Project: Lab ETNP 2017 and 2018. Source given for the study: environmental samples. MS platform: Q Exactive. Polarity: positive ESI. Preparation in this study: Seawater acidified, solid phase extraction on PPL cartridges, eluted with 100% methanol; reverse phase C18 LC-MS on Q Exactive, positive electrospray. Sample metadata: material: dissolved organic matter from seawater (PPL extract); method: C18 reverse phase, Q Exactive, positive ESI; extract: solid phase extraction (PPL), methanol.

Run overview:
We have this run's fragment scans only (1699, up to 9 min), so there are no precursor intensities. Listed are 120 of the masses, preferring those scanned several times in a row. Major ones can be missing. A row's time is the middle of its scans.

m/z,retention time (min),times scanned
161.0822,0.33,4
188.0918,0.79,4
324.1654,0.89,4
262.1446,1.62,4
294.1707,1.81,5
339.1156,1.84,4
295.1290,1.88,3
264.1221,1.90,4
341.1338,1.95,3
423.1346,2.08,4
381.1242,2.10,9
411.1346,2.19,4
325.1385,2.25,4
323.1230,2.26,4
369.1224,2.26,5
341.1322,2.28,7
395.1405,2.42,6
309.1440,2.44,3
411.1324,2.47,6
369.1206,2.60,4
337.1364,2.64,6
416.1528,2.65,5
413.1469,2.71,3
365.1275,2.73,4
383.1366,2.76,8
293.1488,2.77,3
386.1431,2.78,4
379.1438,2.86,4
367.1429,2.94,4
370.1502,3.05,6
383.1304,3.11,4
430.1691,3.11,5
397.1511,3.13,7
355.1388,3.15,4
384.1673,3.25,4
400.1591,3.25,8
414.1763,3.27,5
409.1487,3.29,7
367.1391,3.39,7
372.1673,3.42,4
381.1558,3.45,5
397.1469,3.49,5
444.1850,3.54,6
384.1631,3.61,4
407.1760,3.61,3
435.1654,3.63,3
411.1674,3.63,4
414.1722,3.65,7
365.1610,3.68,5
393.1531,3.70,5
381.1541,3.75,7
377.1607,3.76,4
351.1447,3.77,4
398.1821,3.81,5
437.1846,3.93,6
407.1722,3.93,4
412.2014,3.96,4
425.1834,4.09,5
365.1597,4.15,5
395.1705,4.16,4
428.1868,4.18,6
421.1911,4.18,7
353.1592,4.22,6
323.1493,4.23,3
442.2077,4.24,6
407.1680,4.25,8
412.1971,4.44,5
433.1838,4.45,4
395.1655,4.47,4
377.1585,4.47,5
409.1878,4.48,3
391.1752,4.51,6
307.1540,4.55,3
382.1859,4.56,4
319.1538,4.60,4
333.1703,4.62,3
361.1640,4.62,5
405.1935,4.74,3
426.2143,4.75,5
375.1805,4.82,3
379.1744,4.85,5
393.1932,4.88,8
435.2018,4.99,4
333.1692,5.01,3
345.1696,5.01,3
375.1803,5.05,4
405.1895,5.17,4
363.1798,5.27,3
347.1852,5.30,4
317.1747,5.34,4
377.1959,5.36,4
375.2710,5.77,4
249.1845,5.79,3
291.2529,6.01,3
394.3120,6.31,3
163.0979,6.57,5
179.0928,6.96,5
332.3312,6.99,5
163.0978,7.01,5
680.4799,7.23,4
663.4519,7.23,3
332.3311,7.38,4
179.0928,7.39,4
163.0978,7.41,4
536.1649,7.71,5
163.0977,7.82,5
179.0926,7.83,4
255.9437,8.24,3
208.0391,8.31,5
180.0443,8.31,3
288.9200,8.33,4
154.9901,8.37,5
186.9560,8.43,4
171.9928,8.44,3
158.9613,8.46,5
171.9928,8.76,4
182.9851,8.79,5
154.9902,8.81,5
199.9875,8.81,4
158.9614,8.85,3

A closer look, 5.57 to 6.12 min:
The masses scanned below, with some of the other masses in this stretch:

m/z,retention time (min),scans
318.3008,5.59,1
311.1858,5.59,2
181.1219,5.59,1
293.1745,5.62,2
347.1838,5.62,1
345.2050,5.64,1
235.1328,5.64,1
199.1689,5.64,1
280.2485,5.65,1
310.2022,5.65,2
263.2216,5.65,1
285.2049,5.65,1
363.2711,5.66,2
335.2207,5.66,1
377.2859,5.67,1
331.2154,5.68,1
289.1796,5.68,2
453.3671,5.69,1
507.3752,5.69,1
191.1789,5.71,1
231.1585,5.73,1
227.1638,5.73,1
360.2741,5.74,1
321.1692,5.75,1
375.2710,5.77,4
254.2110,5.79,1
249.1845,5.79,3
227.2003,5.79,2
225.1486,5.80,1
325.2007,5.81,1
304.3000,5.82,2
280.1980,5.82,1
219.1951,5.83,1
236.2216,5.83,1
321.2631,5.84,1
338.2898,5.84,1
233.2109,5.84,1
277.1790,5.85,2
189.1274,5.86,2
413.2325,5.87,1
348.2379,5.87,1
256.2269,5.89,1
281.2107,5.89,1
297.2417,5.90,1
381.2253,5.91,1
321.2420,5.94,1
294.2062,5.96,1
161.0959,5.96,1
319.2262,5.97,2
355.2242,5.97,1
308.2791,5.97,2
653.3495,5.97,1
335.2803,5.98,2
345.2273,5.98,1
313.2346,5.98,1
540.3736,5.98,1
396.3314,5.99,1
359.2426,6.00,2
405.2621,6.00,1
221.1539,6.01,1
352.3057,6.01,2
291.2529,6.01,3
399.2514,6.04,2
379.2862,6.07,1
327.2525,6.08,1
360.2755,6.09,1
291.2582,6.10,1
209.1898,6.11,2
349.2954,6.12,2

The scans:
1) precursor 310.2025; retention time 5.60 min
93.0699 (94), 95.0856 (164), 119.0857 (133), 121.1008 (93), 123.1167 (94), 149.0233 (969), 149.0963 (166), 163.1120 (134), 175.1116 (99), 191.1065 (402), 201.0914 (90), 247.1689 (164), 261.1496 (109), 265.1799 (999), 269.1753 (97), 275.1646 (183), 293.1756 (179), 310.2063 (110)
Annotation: Tentative composition C17H28NO4+. (p = 0.57).
Peaks: 93.0699: C7H9+; 95.0856: C7H11+; 119.0857: C9H11+; 121.1008: C9H13+; 123.1167: C9H15+; 149.0233: C8H5O3+; 149.0963: C10H13O+; 163.1120: C11H15O+; 175.1116: C12H15O+; 191.1065: C12H15O2+; 247.1689: C16H23O2+ loss of CH5NO2; 261.1496: C16H21O3+; 265.1799: C16H25O3+ loss of CH3NO; 269.1753: C15H25O4+ loss of C2H3N; 275.1646: C17H23O3+ loss of H2O + NH3; 293.1756: C17H25O4+ loss of NH3

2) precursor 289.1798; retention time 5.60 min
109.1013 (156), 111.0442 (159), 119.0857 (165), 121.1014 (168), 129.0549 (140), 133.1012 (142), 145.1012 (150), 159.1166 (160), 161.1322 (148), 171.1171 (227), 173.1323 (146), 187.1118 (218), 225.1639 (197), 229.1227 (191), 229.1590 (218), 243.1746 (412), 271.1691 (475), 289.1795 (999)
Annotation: The ion is C18H25O3+. (p = 1.00).
Peaks: 109.1013: C8H13+; 111.0442: C6H7O2+; 119.0857: C9H11+; 121.1014: C9H13+; 129.0549: C6H9O3+; 133.1012: C10H13+; 145.1012: C11H13+; 159.1166: C12H15+; 161.1322: C12H17+; 171.1171: C13H15+; 173.1323: C13H17+; 187.1118: C13H15O+; 225.1639: C17H21+ loss of CH2O2 + H2O; 229.1227: C15H17O2+ loss of C3H8O; 229.1590: C16H21O+ loss of C2H4O2; 243.1746: C17H23O+ loss of CH2O2; 271.1691: C18H23O2+ loss of H2O; 289.1795: precursor

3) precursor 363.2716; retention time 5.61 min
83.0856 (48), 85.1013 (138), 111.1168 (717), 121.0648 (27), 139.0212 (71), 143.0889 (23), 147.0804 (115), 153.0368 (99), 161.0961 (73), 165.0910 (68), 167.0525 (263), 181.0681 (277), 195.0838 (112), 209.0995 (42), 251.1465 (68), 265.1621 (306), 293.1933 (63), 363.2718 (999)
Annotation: Tentative composition C23H39OS+. (p = 0.75).
Peaks: 83.0856: C6H11+; 85.1013: C6H13+; 111.1168: C8H15+; 139.0212: C7H7OS+; 147.0804: C10H11O+; 153.0368: C8H9OS+; 161.0961: C11H13O+; 167.0525: C9H11OS+; 181.0681: C10H13OS+; 195.0838: C11H15OS+; 209.0995: C12H17OS+; 251.1465: C15H23OS+; 265.1621: C16H25OS+ loss of C7H14; 293.1933: C18H29OS+ loss of C5H10; 363.2718: precursor

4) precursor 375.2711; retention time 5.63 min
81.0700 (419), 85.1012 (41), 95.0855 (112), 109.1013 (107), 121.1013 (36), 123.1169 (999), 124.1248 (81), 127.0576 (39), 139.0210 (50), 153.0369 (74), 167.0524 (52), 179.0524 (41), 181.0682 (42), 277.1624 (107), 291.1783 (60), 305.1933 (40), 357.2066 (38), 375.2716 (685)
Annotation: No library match. Formula candidates: C24H39OS+, score 0.23. Low-mass fragments fit 123.1169 C9H15+, 109.1013 C8H13+, 95.0855 C7H11+, 81.0700 C6H9+.

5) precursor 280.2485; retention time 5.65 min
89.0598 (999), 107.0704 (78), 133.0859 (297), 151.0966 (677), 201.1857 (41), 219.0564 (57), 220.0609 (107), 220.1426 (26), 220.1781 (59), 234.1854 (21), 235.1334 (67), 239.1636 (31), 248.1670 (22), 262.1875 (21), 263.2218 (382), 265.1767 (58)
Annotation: Tentatively 2-[2-(2-octoxyethoxy)ethoxy]ethanol, CCCCCCCCOCCOCCOCCO or a related isomer (C14H30O4, [M+NH4]+). (p = 0.52). Likely class: Organooxygen compounds.
Peaks: 107.0704: C4H11O3+; 151.0966: C6H15O4+; 201.1857: C12H25O2+; 263.2218: C14H31O4+ loss of NH3
Chance of each structure for C14H30O4 [M+NH4]+: 2-[2-(2-octoxyethoxy)ethoxy]ethanol, CCCCCCCCOCCOCCOCCO: 43%; none of these: 57%

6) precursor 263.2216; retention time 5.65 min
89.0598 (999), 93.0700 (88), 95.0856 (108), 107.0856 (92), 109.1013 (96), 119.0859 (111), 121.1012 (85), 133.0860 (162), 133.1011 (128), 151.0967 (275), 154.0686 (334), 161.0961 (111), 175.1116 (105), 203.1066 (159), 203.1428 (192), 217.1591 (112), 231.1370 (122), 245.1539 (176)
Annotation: Comes out with scan 5, and together they fit one molecule, C14H30O4, as [M+NH4]+ there and [M+H]+ here. Tentatively 2-[2-(2-octoxyethoxy)ethoxy]ethanol, CCCCCCCCOCCOCCOCCO or a related isomer (C14H30O4, [M+H]+). (p = 0.50).
Peaks: 93.0700: C7H9+; 95.0856: C7H11+; 107.0856: C8H11+; 109.1013: C8H13+; 119.0859: C9H11+; 121.1012: C9H13+; 133.1011: C10H13+; 151.0967: C6H15O4+
Chance of each structure for C14H30O4 [M+H]+: 2-[2-(2-octoxyethoxy)ethoxy]ethanol, CCCCCCCCOCCOCCOCCO: 20%; none of these: 80%

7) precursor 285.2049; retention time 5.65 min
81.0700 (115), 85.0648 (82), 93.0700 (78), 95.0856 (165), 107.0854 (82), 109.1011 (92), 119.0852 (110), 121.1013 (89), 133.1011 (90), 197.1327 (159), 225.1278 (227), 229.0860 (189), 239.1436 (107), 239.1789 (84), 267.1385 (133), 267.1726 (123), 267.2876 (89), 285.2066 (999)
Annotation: Elutes with scan 5, and the two masses fit one molecule, C14H30O4, as [M+NH4]+ there and [M+Na]+ here. Going by this scan only: Tentative composition C16H29O4+. A better scan would help confirm this. (p = 0.82).
Peaks: 81.0700: C6H9+; 85.0648: C5H9O+; 93.0700: C7H9+; 95.0856: C7H11+; 107.0854: C8H11+; 109.1011: C8H13+; 119.0852: C9H11+; 121.1013: C9H13+; 133.1011: C10H13+; 197.1327: C15H17+; 285.2066: precursor

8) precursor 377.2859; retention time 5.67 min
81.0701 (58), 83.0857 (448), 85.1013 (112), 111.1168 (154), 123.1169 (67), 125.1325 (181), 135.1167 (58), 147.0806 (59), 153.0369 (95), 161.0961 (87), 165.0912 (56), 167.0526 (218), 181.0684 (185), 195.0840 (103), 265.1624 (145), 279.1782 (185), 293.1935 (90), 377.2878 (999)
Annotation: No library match. Formula candidates: C24H41OS+, score 0.12. Low-mass fragments fit 135.1167 C10H15+, 125.1325 C9H17+, 123.1169 C9H15+, 111.1168 C8H15+, 85.1013 C6H13+, 83.0857 C6H11+, 81.0701 C6H9+.

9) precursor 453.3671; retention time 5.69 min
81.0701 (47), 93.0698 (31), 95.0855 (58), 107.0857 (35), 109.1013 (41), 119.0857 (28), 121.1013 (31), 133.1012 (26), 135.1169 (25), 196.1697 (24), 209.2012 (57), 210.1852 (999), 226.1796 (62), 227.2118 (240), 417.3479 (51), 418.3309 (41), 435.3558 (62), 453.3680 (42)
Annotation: Tentative composition C26H49N2O4+. (p = 0.87).
Peaks: 81.0701: C6H9+; 95.0855: C7H11+; 109.1013: C8H13+; 209.2012: C13H25N2+; 210.1852: C13H24NO+; 226.1796: C13H24NO2+; 227.2118: C13H27N2O+; 417.3479: C26H45N2O2+ loss of 2 H2O; 418.3309: C26H44NO3+ loss of H2O + NH3; 435.3558: C26H47N2O3+ loss of H2O; 453.3680: precursor

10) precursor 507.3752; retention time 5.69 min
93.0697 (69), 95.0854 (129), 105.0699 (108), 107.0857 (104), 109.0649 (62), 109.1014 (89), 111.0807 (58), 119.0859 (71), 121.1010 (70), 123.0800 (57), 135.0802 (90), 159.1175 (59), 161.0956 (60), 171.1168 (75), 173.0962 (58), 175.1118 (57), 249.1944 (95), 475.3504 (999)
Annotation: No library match. No formula scored well. Losses from the precursor: CH4O to 475.3504. Low-mass fragments fit 171.1168 C13H15+, 159.1175 C12H15+, 121.1010 C9H13+, 119.0859 C9H11+, 111.0807 C7H11O+, 109.1014 C8H13+, 109.0649 C7H9O+, 107.0857 C8H11+, 105.0699 C8H9+, 95.0854 C7H11+, 93.0697 C7H9+.

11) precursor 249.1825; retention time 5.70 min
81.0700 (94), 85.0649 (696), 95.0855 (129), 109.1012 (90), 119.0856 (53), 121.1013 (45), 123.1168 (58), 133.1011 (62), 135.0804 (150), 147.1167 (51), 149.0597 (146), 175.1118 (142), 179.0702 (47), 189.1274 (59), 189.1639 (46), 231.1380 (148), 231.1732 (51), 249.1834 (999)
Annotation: Likely formula C14H26O2 ([M+Na]+, ion C14H26NaO2+). This ion alone may not settle the call. (p = 0.91).
Peaks: 81.0700: C6H9+; 85.0649: C5H9O+; 95.0855: C7H11+; 109.1012: C8H13+; 119.0856: C9H11+; 121.1013: C9H13+; 123.1168: C9H15+; 133.1011: C10H13+; 147.1167: C11H15+; 189.1639: C14H21+; 231.1732: C14H24NaO+ loss of H2O; 249.1834: precursor

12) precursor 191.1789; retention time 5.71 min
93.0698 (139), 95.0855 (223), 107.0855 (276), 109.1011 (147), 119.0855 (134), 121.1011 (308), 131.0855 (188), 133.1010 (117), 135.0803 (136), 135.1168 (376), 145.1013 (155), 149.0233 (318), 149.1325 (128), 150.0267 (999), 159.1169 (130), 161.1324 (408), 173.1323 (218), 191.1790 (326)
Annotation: The ion is C14H23+. (p = 0.94).
Peaks: 93.0698: C7H9+ loss of C7H14; 95.0855: C7H11+ loss of C7H12; 107.0855: C8H11+ loss of C6H12; 109.1011: C8H13+ loss of C6H10; 119.0855: C9H11+ loss of C5H12; 121.1011: C9H13+ loss of C5H10; 133.1010: C10H13+ loss of C4H10; 135.1168: C10H15+ loss of C4H8; 149.1325: C11H17+ loss of C3H6; 161.1324: C12H17+ loss of C2H6; 191.1790: precursor

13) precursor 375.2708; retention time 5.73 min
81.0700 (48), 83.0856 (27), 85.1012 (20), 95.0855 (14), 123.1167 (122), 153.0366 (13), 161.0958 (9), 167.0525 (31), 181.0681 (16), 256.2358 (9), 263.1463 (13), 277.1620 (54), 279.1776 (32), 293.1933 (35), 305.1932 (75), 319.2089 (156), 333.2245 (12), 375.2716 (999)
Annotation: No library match. Formula candidates: C24H39OS+, score 0.33. Losses from the precursor: C4H8 to 319.2089. Low-mass fragments fit 123.1167 C9H15+, 95.0855 C7H11+, 85.1012 C6H13+, 83.0856 C6H11+, 81.0700 C6H9+.

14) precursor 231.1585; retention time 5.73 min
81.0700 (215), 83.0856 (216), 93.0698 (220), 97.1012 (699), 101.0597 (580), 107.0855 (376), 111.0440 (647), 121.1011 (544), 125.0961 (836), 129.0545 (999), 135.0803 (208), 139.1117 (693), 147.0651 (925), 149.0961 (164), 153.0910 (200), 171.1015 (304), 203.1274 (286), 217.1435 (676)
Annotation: Likely formula C12H22O4 ([M+H]+, ion C12H23O4+). (p = 0.93).
Peaks: 81.0700: C6H9+; 83.0856: C6H11+; 93.0698: C7H9+; 97.1012: C7H13+; 101.0597: C5H9O2+; 107.0855: C8H11+; 111.0440: C6H7O2+; 121.1011: C9H13+; 125.0961: C8H13O+; 129.0545: C6H9O3+; 135.0803: C9H11O+; 139.1117: C9H15O+ loss of C3H8O3; 147.0651: C6H11O4+ loss of C6H12; 149.0961: C10H13O+; 153.0910: C9H13O2+; 171.1015: C9H15O3+ loss of C3H8O; 203.1274: C10H19O4+ loss of C2H4; 217.1435: C11H21O4+ loss of CH2

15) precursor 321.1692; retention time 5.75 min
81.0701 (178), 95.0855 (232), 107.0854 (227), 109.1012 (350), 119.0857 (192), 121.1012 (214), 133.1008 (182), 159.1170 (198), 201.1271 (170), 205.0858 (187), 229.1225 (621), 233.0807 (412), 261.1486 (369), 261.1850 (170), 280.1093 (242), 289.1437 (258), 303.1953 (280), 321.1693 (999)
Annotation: Likely formula C18H24O5 ([M+H]+, ion C18H25O5+). (p = 0.92).
Peaks: 81.0701: C6H9+; 95.0855: C7H11+; 107.0854: C8H11+; 109.1012: C8H13+; 119.0857: C9H11+; 121.1012: C9H13+; 133.1008: C10H13+; 159.1170: C12H15+; 201.1271: C14H17O+; 205.0858: C12H13O3+; 229.1225: C15H17O2+ loss of C3H8O3; 233.0807: C13H13O4+ loss of C5H12O; 261.1486: C16H21O3+ loss of C2H4O2; 289.1437: C17H21O4+ loss of CH4O; 321.1693: precursor
Chance of each structure for C18H24O5 [M+H]+: COC12CC3=CCCC(C)C3(C)C(OC(C)=O)C1=C(C)C(=O)O2: 19%; none of these: 81%

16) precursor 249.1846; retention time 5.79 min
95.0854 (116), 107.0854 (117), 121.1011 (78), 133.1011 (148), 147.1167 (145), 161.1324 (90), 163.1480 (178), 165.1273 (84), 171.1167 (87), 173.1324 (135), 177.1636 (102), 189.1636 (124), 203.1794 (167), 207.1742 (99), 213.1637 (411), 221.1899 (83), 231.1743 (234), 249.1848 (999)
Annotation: The ion is C16H25O2+. (p = 1.00).
Peaks: 95.0854: C7H11+; 107.0854: C8H11+; 121.1011: C9H13+; 133.1011: C10H13+; 147.1167: C11H15+; 161.1324: C12H17+ loss of C4H8O2; 163.1480: C12H19+ loss of C4H6O2; 165.1273: C11H17O+ loss of C5H8O; 171.1167: C13H15+; 173.1324: C13H17+ loss of C3H8O2; 177.1636: C13H21+ loss of C3H4O2; 189.1636: C14H21+ loss of C2H4O2; 203.1794: C15H23+ loss of CH2O2; 207.1742: C14H23O+ loss of C2H2O; 213.1637: C16H21+ loss of 2 H2O; 221.1899: C15H25O+ loss of CO; 231.1743: C16H23O+ loss of H2O; 249.1848: precursor

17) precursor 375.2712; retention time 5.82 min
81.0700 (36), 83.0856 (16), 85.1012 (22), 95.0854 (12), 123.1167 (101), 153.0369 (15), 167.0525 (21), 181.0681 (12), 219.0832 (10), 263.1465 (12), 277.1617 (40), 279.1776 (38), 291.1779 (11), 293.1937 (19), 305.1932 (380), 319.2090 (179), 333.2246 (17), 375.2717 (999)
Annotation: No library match. Formula candidates: C24H39OS+, score 0.33. Losses from the precursor: C4H8 to 319.2090. Low-mass fragments fit 123.1167 C9H15+, 85.1012 C6H13+, 81.0700 C6H9+.

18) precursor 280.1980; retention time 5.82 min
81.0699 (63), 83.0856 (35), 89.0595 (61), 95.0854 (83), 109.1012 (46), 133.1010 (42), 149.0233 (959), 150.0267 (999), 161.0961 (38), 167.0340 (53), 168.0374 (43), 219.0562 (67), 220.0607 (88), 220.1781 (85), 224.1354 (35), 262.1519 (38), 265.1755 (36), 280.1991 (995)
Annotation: The ion is C17H27O3+. What was isolated is the M+1 isotope of that ion.

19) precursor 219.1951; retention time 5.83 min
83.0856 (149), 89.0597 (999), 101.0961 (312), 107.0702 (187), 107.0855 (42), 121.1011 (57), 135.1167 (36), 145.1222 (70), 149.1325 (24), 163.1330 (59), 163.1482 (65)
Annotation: The ion is C12H27O3+. (p = 1.00).
Peaks: 83.0856: C6H11+; 101.0961: C6H13O+; 107.0702: C4H11O3+; 107.0855: C8H11+; 121.1011: C9H13+; 145.1222: C8H17O2+ loss of C4H10O; 163.1330: C8H19O3+ loss of C4H8

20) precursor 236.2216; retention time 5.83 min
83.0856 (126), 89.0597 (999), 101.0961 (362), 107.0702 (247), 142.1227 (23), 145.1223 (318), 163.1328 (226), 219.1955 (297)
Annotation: Likely 1-[2-(2-butoxyethoxy)ethoxy]butane, CCCCOCCOCCOCCCC (C12H26O3, [M+NH4]+). (p = 0.80).
Peaks: 83.0856: C6H11+; 101.0961: C6H13O+; 107.0702: C4H11O3+; 163.1328: C8H19O3+ loss of C4H11N; 219.1955: C12H27O3+ loss of NH3
Chance of each structure for C12H26O3 [M+NH4]+: 1-[2-(2-butoxyethoxy)ethoxy]butane, CCCCOCCOCCOCCCC: 80%; none of these: 20%

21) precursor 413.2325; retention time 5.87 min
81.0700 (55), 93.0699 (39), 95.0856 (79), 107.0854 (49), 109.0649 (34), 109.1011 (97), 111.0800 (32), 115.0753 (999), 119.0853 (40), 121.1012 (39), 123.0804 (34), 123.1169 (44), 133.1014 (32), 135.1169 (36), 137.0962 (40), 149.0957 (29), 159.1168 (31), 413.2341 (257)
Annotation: Precursor ion composition C25H33O5+; no structure assigned.
Peaks: 81.0700: C6H9+; 95.0856: C7H11+; 107.0854: C8H11+; 109.1011: C8H13+; 115.0753: C6H11O2+; 119.0853: C9H11+; 123.1169: C9H15+; 413.2341: precursor

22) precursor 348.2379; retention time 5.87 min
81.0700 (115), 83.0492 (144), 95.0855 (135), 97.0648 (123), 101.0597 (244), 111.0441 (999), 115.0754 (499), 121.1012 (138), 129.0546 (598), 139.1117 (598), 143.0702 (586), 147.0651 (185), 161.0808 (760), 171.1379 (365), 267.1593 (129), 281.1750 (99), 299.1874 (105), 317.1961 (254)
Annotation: Likely formula C17H30O6 ([M+NH4]+, ion C17H34NO6+). (p = 1.00). Likely class: Fatty Acyls.
Peaks: 81.0700: C6H9+; 83.0492: C5H7O+; 95.0855: C7H11+; 97.0648: C6H9O+; 101.0597: C5H9O2+; 111.0441: C6H7O2+; 115.0754: C6H11O2+; 121.1012: C9H13+; 129.0546: C6H9O3+; 139.1117: C9H15O+; 143.0702: C7H11O3+; 147.0651: C6H11O4+; 161.0808: C7H13O4+; 171.1379: C10H19O2+; 267.1593: C15H23O4+; 281.1750: C16H25O4+; 317.1961: C16H29O6+ loss of CH5N

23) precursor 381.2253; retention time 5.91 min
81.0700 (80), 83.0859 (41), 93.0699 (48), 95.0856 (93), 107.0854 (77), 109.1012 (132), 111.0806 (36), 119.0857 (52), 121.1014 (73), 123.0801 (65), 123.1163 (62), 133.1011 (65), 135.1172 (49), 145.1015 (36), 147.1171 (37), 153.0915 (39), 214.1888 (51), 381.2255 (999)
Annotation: Likely formula C19H34O6 ([M+Na]+, ion C19H34NaO6+). This ion alone may not settle the call. (p = 0.91).
Peaks: 81.0700: C6H9+; 83.0859: C6H11+; 93.0699: C7H9+; 95.0856: C7H11+; 107.0854: C8H11+; 109.1012: C8H13+; 111.0806: C7H11O+; 119.0857: C9H11+; 121.1014: C9H13+; 123.0801: C8H11O+; 123.1163: C9H15+; 133.1011: C10H13+; 135.1172: C10H15+; 145.1015: C11H13+; 147.1171: C11H15+; 153.0915: C9H13O2+; 381.2255: precursor

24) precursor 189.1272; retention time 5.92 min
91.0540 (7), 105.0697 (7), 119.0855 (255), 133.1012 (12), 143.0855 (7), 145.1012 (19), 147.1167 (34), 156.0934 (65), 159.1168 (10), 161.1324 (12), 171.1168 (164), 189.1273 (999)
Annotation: Likely formula C13H16O ([M+H]+, ion C13H17O+). (p = 0.96).
Peaks: 119.0855: C9H11+ loss of C4H6O; 133.1012: C10H13+ loss of C3H4O; 145.1012: C11H13+ loss of C2H4O; 147.1167: C11H15+ loss of C2H2O; 156.0934: C12H12+•; 161.1324: C12H17+ loss of CO; 171.1168: C13H15+ loss of H2O; 189.1273: precursor

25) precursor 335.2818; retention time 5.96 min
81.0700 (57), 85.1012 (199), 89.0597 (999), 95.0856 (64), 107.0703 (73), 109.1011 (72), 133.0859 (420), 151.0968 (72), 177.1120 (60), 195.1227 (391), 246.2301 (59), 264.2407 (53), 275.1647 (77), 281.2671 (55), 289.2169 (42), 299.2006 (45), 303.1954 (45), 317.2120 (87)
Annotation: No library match. No formula scored well. Low-mass fragments fit 109.1011 C8H13+, 107.0703 C4H11O3+, 95.0856 C7H11+, 89.0597 C4H9O2+, 85.1012 C6H13+, 81.0700 C6H9+.

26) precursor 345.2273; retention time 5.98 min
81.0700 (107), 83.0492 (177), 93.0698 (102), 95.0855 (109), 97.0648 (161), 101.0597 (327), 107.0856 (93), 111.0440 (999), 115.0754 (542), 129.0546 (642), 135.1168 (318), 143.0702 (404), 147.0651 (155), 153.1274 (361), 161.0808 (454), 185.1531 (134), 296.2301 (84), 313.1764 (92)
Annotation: Likely formula C18H32O6 ([M+H]+, ion C18H33O6+). (p = 0.99). Likely class: Fatty Acyls.
Peaks: 81.0700: C6H9+; 83.0492: C5H7O+; 93.0698: C7H9+; 95.0855: C7H11+; 97.0648: C6H9O+; 101.0597: C5H9O2+; 107.0856: C8H11+; 111.0440: C6H7O2+; 115.0754: C6H11O2+; 129.0546: C6H9O3+; 135.1168: C10H15+; 143.0702: C7H11O3+; 147.0651: C6H11O4+; 153.1274: C10H17O+; 161.0808: C7H13O4+; 185.1531: C11H21O2+

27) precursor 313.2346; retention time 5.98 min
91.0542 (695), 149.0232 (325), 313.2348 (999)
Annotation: Tentatively 2-[2-(2-decoxyethoxy)ethoxy]ethanol, CCCCCCCCCCOCCOCCOCCO or a related isomer (C16H34O4, [M+Na]+). (p = 0.50). Likely class: Organooxygen compounds. This ion alone may not settle the call.
Peaks: 91.0542: C7H7+; 313.2348: precursor

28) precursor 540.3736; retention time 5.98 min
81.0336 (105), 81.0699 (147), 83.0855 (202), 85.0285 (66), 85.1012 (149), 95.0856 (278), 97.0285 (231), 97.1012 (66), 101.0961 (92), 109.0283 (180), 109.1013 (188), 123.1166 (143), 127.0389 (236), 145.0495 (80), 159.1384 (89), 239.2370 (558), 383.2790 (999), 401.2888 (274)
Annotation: Likely formula C26H50O10 ([M+NH4]+, ion C26H54NO10+). (p = 0.97).
Peaks: 81.0336: C5H5O+; 81.0699: C6H9+; 83.0855: C6H11+; 85.0285: C4H5O2+; 85.1012: C6H13+; 95.0856: C7H11+; 97.0285: C5H5O2+; 97.1012: C7H13+; 101.0961: C6H13O+; 109.0283: C6H5O2+; 109.1013: C8H13+; 123.1166: C9H15+; 127.0389: C6H7O3+; 145.0495: C6H9O4+; 159.1384: C9H19O2+; 239.2370: C16H31O+

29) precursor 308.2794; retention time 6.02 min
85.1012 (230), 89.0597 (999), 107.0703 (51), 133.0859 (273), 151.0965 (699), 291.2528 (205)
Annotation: Elutes with scan 27, and the two masses fit one molecule, C16H34O4, as [M+Na]+ there and [M+NH4]+ here. Tentatively 2-[2-(2-decoxyethoxy)ethoxy]ethanol, CCCCCCCCCCOCCOCCOCCO or a related isomer (C16H34O4, [M+NH4]+). (p = 0.56).
Peaks: 85.1012: C6H13+; 107.0703: C4H11O3+; 151.0965: C6H15O4+; 291.2528: C16H35O4+ loss of NH3

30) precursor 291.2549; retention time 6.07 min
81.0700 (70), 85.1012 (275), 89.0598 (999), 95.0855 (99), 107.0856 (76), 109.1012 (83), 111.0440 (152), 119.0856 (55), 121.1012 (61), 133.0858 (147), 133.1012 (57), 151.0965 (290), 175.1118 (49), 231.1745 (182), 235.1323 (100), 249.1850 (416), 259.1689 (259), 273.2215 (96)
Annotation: Comes out with scan 27, and together they fit one molecule, C16H34O4, as [M+Na]+ there and [M+H]+ here. Going by this scan only: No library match. No formula scored well. Low-mass fragments fit 89.0598 C4H9O2+, 85.1012 C6H13+, 81.0700 C6H9+.

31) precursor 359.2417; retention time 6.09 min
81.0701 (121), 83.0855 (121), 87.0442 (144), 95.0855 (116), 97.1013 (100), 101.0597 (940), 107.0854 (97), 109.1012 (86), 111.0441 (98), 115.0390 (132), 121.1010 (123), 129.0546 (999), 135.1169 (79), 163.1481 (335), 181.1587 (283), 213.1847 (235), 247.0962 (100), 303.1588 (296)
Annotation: Likely formula C19H34O6 ([M+H]+, ion C19H35O6+). (p = 0.93). Likely class: Fatty Acyls.
Peaks: 81.0701: C6H9+; 83.0855: C6H11+; 87.0442: C4H7O2+; 95.0855: C7H11+; 97.1013: C7H13+; 101.0597: C5H9O2+; 107.0854: C8H11+; 109.1012: C8H13+; 111.0441: C6H7O2+; 115.0390: C5H7O3+; 121.1010: C9H13+; 129.0546: C6H9O3+; 135.1169: C10H15+; 163.1481: C12H19+; 181.1587: C12H21O+; 213.1847: C13H25O2+

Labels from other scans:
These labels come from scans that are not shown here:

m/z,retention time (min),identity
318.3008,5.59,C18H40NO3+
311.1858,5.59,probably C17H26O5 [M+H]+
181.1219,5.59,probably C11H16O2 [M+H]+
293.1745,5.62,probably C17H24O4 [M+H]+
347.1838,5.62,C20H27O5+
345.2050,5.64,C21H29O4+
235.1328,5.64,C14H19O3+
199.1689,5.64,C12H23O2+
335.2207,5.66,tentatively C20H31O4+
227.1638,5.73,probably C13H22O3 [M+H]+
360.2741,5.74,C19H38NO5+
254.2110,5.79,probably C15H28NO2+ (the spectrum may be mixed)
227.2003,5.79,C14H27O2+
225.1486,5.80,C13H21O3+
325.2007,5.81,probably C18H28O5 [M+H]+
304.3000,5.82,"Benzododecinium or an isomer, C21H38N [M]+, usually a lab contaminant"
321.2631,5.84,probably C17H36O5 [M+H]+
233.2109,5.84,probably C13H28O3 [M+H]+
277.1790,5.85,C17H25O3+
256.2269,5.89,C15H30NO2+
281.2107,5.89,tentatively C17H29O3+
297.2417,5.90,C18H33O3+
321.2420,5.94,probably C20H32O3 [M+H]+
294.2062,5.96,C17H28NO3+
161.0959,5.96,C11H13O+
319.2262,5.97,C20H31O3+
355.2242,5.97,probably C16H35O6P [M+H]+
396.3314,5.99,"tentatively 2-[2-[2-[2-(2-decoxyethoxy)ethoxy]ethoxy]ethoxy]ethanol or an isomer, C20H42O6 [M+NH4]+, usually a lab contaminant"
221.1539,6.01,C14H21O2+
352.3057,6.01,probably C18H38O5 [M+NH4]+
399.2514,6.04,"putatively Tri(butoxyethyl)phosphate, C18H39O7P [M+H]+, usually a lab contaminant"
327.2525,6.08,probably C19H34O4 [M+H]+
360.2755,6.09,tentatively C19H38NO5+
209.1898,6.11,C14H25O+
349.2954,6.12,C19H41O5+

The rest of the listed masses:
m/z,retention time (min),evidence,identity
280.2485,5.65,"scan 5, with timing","probably [M+NH4]+ of the molecule that gives 263.2216 (tentatively 2-[2-(2-octoxyethoxy)ethoxy]ethanol or an isomer), usually a lab contaminant"
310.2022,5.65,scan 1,tentatively C17H28NO4+
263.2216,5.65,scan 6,"tentatively 2-[2-(2-octoxyethoxy)ethoxy]ethanol or an isomer, C14H30O4 [M+H]+, usually a lab contaminant"
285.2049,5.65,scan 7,tentatively C16H29O4+
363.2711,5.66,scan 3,tentatively C23H39OS+
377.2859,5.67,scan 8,no label
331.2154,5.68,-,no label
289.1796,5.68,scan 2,C18H25O3+
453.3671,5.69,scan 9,tentatively C26H49N2O4+
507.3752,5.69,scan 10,no label
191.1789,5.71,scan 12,C14H23+
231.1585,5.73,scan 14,probably C12H22O4 [M+H]+
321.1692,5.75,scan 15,probably C18H24O5 [M+H]+
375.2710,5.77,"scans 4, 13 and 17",no label
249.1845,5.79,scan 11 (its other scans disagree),probably C14H26O2 [M+Na]+
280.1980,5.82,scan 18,perhaps an isotope peak of C17H27O3+
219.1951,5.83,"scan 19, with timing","probably [M+H]+ of the molecule that gives 236.2216 (likely 1-[2-(2-butoxyethoxy)ethoxy]butane), usually a lab contaminant"
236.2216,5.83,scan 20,"likely 1-[2-(2-butoxyethoxy)ethoxy]butane, C12H26O3 [M+NH4]+, usually a lab contaminant"
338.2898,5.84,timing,probably [M+NH4]+ of the molecule that gives 321.2631 (C17H36O5)
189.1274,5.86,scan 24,probably C13H16O [M+H]+
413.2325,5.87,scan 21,C25H33O5+
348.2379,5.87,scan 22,probably C17H30O6 [M+NH4]+
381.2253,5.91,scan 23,probably C19H34O6 [M+Na]+
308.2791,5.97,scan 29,"tentatively 2-[2-(2-decoxyethoxy)ethoxy]ethanol or an isomer, C16H34O4 [M+NH4]+, usually a lab contaminant"
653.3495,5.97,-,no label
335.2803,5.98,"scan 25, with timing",probably [M+H]+ of the molecule that gives 352.3057 (C18H38O5)
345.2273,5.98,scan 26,probably C18H32O6 [M+H]+
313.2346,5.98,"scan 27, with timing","probably [M+Na]+ of the molecule that gives 308.2791 (tentatively 2-[2-(2-decoxyethoxy)ethoxy]ethanol or an isomer), usually a lab contaminant"
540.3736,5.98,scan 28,probably C26H50O10 [M+NH4]+
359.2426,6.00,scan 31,probably C19H34O6 [M+H]+
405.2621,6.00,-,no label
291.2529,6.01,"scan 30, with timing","probably [M+H]+ of the molecule that gives 308.2791 (tentatively 2-[2-(2-decoxyethoxy)ethoxy]ethanol or an isomer), usually a lab contaminant"
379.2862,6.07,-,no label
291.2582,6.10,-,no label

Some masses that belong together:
- At 5.65 min, 2 masses probably come from one molecule, tentatively 2-[2-(2-octoxyethoxy)ethoxy]ethanol or an isomer (C14H30O4), usually a lab contaminant: 263.2216 [M+H]+ and 280.2485 [M+NH4]+.
- At 5.83 min, 2 masses probably come from one molecule, likely 1-[2-(2-butoxyethoxy)ethoxy]butane (C12H26O3), usually a lab contaminant: 236.2216 [M+NH4]+ and 219.1951 [M+H]+.
- At 5.84 min, 2 masses probably come from one molecule, C17H36O5: 321.2631 [M+H]+ and 338.2898 [M+NH4]+.
- At 5.97 min, 3 masses probably come from one molecule, tentatively 2-[2-(2-decoxyethoxy)ethoxy]ethanol or an isomer (C16H34O4), usually a lab contaminant: 308.2791 [M+NH4]+, 291.2529 [M+H]+ and 313.2346 [M+Na]+.
- At 6.01 min, 2 masses probably come from one molecule, C18H38O5: 352.3057 [M+NH4]+ and 335.2803 [M+H]+.